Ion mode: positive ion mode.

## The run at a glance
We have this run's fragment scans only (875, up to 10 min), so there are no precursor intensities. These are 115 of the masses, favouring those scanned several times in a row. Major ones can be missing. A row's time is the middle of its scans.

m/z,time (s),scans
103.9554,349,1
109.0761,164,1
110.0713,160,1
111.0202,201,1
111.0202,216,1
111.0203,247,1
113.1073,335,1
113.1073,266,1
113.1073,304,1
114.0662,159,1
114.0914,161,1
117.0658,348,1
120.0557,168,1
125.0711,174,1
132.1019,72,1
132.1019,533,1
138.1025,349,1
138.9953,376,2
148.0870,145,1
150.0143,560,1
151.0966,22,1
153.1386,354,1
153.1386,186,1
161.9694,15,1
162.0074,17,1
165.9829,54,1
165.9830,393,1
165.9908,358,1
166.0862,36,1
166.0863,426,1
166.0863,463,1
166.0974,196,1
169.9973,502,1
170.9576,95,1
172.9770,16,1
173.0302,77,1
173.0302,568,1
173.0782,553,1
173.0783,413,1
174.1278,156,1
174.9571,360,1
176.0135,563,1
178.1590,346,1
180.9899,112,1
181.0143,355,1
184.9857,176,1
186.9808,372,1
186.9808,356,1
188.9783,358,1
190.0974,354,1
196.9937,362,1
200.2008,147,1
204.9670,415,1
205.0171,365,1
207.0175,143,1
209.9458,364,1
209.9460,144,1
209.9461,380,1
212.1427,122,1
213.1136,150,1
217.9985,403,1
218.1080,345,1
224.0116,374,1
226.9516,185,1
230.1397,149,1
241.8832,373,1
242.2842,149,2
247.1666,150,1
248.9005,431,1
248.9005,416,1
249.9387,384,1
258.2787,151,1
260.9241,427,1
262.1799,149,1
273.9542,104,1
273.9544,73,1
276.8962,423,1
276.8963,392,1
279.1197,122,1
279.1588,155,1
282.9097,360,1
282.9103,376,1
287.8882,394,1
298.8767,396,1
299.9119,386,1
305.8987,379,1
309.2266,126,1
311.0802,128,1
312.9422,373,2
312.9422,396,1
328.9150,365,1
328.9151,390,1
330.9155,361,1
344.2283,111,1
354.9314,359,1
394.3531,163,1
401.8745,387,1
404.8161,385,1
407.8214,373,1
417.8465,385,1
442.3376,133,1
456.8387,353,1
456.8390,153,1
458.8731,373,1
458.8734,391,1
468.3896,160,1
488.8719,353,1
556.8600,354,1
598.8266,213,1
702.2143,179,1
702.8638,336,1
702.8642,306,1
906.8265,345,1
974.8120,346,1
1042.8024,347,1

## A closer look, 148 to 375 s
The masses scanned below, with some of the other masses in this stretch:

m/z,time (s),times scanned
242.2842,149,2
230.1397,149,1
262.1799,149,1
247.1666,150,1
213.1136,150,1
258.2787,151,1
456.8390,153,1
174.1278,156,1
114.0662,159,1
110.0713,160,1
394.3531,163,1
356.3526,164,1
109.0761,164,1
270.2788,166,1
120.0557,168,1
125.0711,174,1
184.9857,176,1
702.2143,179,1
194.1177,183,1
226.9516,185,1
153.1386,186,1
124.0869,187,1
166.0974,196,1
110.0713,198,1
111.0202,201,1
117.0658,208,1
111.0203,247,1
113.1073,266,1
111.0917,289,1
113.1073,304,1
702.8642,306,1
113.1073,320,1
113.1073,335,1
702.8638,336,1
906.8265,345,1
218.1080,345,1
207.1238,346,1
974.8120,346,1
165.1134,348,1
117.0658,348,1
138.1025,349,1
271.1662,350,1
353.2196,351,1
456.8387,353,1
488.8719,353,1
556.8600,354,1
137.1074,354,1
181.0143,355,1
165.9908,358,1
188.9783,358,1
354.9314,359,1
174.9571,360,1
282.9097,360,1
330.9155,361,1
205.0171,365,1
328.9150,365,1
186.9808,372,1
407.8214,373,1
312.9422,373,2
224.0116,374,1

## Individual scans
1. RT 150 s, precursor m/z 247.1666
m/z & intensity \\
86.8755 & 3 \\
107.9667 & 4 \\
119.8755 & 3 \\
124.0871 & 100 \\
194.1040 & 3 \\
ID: C12H19N6+; most likely C6H9N3 as [2M+H]+. No structure assigned. This ion alone may not settle the call.
Annotated peaks:
- 124.0871 C6H10N3+

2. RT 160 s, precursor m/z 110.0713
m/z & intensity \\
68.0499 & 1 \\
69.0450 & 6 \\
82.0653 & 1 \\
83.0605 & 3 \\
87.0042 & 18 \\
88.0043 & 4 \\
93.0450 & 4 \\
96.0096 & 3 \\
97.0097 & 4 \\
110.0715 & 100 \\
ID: Tentative composition C5H8N3+.

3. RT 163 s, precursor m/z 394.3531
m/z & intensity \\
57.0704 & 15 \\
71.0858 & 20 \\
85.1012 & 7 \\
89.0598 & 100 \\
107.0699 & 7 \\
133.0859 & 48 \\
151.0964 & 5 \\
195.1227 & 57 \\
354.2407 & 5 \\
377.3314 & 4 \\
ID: C21H48NO5+; most likely C21H44O5 as [M+NH4]+. No structure assigned.
Annotated peaks:
- 57.0704 C4H9+
- 71.0858 C5H11+
- 85.1012 C6H13+
- 107.0699 C4H11O3+
- 151.0964 C6H15O4+
- 195.1227 C8H19O5+

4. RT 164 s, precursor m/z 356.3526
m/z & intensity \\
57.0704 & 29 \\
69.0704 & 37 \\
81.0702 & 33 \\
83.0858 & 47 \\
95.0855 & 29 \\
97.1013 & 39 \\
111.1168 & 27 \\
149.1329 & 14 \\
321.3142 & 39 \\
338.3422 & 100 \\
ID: Composition C22H46NO2+; not identified further.
Annotated peaks:
- 57.0704 C4H9+
- 69.0704 C5H9+
- 81.0702 C6H9+
- 83.0858 C6H11+
- 95.0855 C7H11+
- 97.1013 C7H13+
- 111.1168 C8H15+
- 149.1329 C11H17+
- 321.3142 C22H41O+
- 338.3422 C22H44NO+

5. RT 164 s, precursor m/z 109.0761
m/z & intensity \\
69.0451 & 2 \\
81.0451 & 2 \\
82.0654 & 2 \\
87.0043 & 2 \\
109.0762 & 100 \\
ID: C6H9N2+; most likely C6H8N2 as [M+H]+. No structure assigned.
Annotated peaks:
- 69.0451 C3H5N2+
- 81.0451 C4H5N2+
- 82.0654 C5H8N+
- 109.0762 precursor
Chance of each structure for C6H8N2 [M+H]+:
- 1-propa-1,2-dienyl-4,5-dihydroimidazole, C=C=CN1C=NCC1 (0.28)
- 2-azabicyclo[3.1.0]hexane-2-carbonitrile, N#CN1CCC2CC21 (0.07)
- 1-azabicyclo[2.1.1]hexane-5-carbonitrile, N#CC1C2CCN1C2 (0.07)
- 5-[(E)-prop-1-enyl]-1H-imidazole, CC=Cc1cnc[nH]1 (0.05)
- not listed (0.53)

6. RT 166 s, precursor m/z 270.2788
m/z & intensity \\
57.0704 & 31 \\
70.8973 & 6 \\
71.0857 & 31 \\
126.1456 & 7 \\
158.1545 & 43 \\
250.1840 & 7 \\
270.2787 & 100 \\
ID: C17H36NO+; most likely C17H35NO as [M+H]+. No structure assigned.
Annotated peaks:
- 57.0704 C4H9+
- 71.0857 C5H11+
- 158.1545 C9H20NO+
- 270.2787 precursor
Chance of each structure for C17H35NO [M+H]+:
- N,N-bis(2-ethylhexyl)formamide, CCCCC(CC)CN(C=O)CC(CC)CCCC (0.15)
- N,N-dioctylformamide, CCCCCCCCN(C=O)CCCCCCCC (0.06)
- N-octylnonanamide, CCCCCCCCNC(=O)CCCCCCCC (0.04)
- not listed (0.75)

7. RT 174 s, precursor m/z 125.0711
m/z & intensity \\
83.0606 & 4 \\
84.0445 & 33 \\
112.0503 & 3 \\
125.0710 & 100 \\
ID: Composition C6H9N2O+; not identified further.
Annotated peaks:
- 83.0606 C4H7N2+
- 84.0445 C4H6NO+
- 125.0710 precursor

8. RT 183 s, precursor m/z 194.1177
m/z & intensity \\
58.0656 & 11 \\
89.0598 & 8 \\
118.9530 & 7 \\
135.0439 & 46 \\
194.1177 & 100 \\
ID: C11H16NO2+; most likely C11H15NO2 as [M+H]+. No structure assigned.
Annotated peaks:
- 58.0656 C3H8N+
- 135.0439 C8H7O2+
- 194.1177 precursor
Chance of each structure for C11H15NO2 [M+H]+:
- 1,3-Benzodioxolylbutanamine, CCC(N)Cc1ccc2c(c1)OCO2 (0.16)
- CNC(C)Cc1cccc(C(=O)O)c1 (in silico) (0.03)
- not listed (0.81)

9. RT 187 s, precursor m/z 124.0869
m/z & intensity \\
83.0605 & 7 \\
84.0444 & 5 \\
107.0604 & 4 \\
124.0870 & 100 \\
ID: Composition C6H10N3+; not identified further. Likely class: Diazines.
Annotated peaks:
- 83.0605 C4H7N2+
- 107.0604 C6H7N2+
- 124.0870 precursor

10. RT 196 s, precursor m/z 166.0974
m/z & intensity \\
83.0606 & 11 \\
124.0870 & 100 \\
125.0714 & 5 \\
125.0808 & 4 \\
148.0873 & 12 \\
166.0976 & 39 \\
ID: C8H12N3O+; most likely C8H11N3O as [M+H]+. No structure assigned.
Annotated peaks:
- 83.0606 C4H7N2+
- 124.0870 C6H10N3+
- 125.0714 C6H9N2O+
- 148.0873 C8H10N3+
- 166.0976 precursor
Chance of each structure for C8H11N3O [M+H]+:
- N-(4,6-dimethylpyrimidin-2-yl)acetamide, CC(=O)Nc1nc(C)cc(C)n1 (0.05)
- N-(2,5-dimethylpyrimidin-4-yl)acetamide, CC(=O)Nc1nc(C)ncc1C (in silico) (0.05)
- not listed (0.90)

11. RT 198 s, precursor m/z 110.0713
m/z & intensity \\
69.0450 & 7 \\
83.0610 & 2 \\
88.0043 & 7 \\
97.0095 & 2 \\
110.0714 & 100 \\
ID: Composition C5H8N3+; not identified further.

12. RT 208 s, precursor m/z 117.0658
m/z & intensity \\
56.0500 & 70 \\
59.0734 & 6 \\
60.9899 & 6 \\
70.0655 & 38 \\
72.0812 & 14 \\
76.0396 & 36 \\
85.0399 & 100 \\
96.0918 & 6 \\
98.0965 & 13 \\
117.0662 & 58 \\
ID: Composition C4H9N2O2+; not identified further.
Annotated peaks:
- 56.0500 C3H6N+
- 76.0396 C2H6NO2+
- 85.0399 C3H5N2O+
- 117.0662 precursor

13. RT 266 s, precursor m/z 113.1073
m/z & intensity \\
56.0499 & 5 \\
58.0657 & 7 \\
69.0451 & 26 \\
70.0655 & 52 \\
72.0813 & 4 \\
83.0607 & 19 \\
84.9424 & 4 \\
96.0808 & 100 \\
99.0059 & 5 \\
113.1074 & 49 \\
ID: C6H13N2+; most likely C6H12N2 as [M+H]+. No structure assigned.
Annotated peaks:
- 56.0499 C3H6N+
- 58.0657 C3H8N+
- 69.0451 C3H5N2+
- 70.0655 C4H8N+
- 72.0813 C4H10N+
- 83.0607 C4H7N2+
- 96.0808 C6H10N+
- 113.1074 precursor
Chance of each structure for C6H12N2 [M+H]+:
- 2,4,5-trimethyl-2,3-dihydro-1H-imidazole, CC1=C(C)NC(C)N1 (0.06)
- 5,6-dimethyl-1,2,3,6-tetrahydropyrazine, CC1=NCCNC1C (0.06)
- not listed (0.88)

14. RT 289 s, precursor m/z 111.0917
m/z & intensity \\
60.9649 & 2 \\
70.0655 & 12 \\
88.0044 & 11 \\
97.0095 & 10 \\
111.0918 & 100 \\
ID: Composition C6H11N2+; not identified further.

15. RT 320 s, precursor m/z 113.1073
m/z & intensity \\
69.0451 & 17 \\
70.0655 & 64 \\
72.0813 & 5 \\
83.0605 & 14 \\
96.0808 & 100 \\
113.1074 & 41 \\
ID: C6H13N2+; most likely C6H12N2 as [M+H]+. No structure assigned.
Annotated peaks:
- 69.0451 C3H5N2+
- 70.0655 C4H8N+
- 72.0813 C4H10N+
- 83.0605 C4H7N2+
- 96.0808 C6H10N+
- 113.1074 precursor
Chance of each structure for C6H12N2 [M+H]+:
- 2,4,5-trimethyl-2,3-dihydro-1H-imidazole, CC1=C(C)NC(C)N1 (0.06)
- 5,6-dimethyl-1,2,3,6-tetrahydropyrazine, CC1=NCCNC1C (0.06)
- not listed (0.88)

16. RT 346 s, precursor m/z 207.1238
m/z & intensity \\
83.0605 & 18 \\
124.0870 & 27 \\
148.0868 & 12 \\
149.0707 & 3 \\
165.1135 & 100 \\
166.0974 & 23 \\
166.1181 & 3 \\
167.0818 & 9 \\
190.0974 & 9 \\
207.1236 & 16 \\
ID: Composition C10H15N4O+; not identified further.
Annotated peaks:
- 83.0605 C4H7N2+
- 124.0870 C6H10N3+
- 148.0868 C8H10N3+
- 165.1135 C8H13N4+
- 166.0974 C8H12N3O+
- 190.0974 C10H12N3O+
- 207.1236 precursor

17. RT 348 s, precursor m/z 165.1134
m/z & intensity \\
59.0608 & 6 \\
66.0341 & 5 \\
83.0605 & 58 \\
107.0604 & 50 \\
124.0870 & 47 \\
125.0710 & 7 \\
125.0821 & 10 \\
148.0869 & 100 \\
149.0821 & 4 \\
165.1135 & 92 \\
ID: Composition C8H13N4+; not identified further.
Annotated peaks:
- 59.0608 C2H7N2+
- 66.0341 C4H4N+
- 83.0605 C4H7N2+
- 107.0604 C6H7N2+
- 124.0870 C6H10N3+
- 125.0821 C5H9N4+
- 148.0869 C8H10N3+
- 165.1135 precursor

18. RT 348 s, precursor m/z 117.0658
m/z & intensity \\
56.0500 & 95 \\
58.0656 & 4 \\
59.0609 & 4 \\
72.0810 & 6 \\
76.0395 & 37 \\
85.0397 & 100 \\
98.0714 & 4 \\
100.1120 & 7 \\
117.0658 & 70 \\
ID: Composition C4H9N2O2+; not identified further.
Annotated peaks:
- 56.0500 C3H6N+
- 59.0609 C2H7N2+
- 76.0395 C2H6NO2+
- 85.0397 C3H5N2O+
- 117.0658 precursor

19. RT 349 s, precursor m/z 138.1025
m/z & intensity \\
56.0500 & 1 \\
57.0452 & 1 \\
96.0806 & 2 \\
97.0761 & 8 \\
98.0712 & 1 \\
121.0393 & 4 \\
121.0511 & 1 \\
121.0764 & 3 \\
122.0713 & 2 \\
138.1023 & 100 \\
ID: Composition C7H12N3+; not identified further.
Annotated peaks:
- 56.0500 C3H6N+
- 57.0452 C2H5N2+
- 96.0806 C6H10N+
- 97.0761 C5H9N2+
- 98.0712 C4H8N3+
- 121.0764 C7H9N2+
- 122.0713 C6H8N3+
- 138.1023 precursor

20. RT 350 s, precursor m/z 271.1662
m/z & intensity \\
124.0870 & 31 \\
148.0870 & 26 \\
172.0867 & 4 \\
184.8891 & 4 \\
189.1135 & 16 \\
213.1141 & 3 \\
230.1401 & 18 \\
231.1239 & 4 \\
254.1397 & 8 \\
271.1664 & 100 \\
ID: Tentative composition C14H19N6+.
Annotated peaks:
- 124.0870 C6H10N3+
- 148.0870 C8H10N3+
- 172.0867 C10H10N3+
- 189.1135 C10H13N4+
- 213.1141 C12H13N4+
- 230.1401 C12H16N5+
- 254.1397 C14H16N5+
- 271.1664 precursor

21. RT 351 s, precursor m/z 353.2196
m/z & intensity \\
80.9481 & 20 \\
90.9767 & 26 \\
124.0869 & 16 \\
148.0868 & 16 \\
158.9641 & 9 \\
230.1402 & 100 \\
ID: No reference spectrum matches. No confident formula.

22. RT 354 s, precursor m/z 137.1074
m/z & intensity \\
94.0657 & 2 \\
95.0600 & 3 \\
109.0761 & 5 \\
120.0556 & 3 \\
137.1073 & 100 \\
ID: C8H13N2+; most likely C8H12N2 as [M+H]+. No structure assigned.
Annotated peaks:
- 94.0657 C6H8N+
- 95.0600 C5H7N2+
- 109.0761 C6H9N2+
- 137.1073 precursor
Chance of each structure for C8H12N2 [M+H]+:
- 6,7,8,9-tetrahydro-4H-pyrido[1,2-a]pyrimidine, C1=CN=C2CCCCN2C1 (0.15)
- 2-Methyl-3-propylpyrazine, CCCc1nccnc1C (0.07)
- 2-cyclobutyl-1-methylimidazole, Cn1ccnc1C1CCC1 (0.05)
- not listed (0.73)

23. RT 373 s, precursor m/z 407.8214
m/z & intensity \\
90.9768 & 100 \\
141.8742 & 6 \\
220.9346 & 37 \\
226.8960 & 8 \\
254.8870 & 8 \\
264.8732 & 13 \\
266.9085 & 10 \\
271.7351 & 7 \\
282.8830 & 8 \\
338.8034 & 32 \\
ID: Reads as inorganic or metal-containing ion.

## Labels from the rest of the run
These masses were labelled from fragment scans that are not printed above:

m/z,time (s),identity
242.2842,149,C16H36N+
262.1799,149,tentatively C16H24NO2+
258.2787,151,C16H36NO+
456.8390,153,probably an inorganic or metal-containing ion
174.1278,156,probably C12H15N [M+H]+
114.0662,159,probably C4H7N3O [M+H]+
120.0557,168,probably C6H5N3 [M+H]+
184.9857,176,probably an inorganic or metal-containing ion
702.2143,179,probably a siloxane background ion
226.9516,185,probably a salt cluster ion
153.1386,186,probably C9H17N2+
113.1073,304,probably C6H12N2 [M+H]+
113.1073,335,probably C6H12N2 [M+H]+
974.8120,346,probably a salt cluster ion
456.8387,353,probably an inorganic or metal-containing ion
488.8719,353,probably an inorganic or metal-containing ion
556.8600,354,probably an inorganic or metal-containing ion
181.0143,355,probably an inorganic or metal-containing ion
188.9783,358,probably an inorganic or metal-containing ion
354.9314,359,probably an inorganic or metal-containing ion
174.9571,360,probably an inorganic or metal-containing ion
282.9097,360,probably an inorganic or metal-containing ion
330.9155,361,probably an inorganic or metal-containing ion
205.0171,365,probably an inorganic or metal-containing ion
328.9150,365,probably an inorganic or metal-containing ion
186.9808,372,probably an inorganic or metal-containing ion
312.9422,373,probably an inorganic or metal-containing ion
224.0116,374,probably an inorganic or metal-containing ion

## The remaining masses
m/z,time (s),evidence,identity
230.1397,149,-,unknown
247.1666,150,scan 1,probably C6H9N3 [2M+H]+
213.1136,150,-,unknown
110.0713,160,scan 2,tentatively C5H8N3+
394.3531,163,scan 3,probably C21H44O5 [M+NH4]+
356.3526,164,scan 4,C22H46NO2+
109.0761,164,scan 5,probably C6H8N2 [M+H]+
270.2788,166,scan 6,probably C17H35NO [M+H]+
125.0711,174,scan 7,C6H9N2O+
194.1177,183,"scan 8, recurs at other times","probably C11H15NO2 [M+H]+ (perhaps background, or a peak's tail)"
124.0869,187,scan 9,C6H10N3+
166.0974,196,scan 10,probably C8H11N3O [M+H]+
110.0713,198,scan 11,probably C5H8N3+
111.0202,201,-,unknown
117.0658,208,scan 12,C4H9N2O2+
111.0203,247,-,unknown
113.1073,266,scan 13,probably C6H12N2 [M+H]+
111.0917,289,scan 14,probably C6H11N2+
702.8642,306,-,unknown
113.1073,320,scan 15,probably C6H12N2 [M+H]+
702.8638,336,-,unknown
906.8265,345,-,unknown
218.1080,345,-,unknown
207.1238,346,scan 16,C10H15N4O+
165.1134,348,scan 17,C8H13N4+
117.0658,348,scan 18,C4H9N2O2+
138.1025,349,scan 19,C7H12N3+
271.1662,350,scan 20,tentatively C14H19N6+
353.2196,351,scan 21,unknown
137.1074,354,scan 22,probably C8H12N2 [M+H]+
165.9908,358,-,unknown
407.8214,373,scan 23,probably an inorganic or metal-containing ion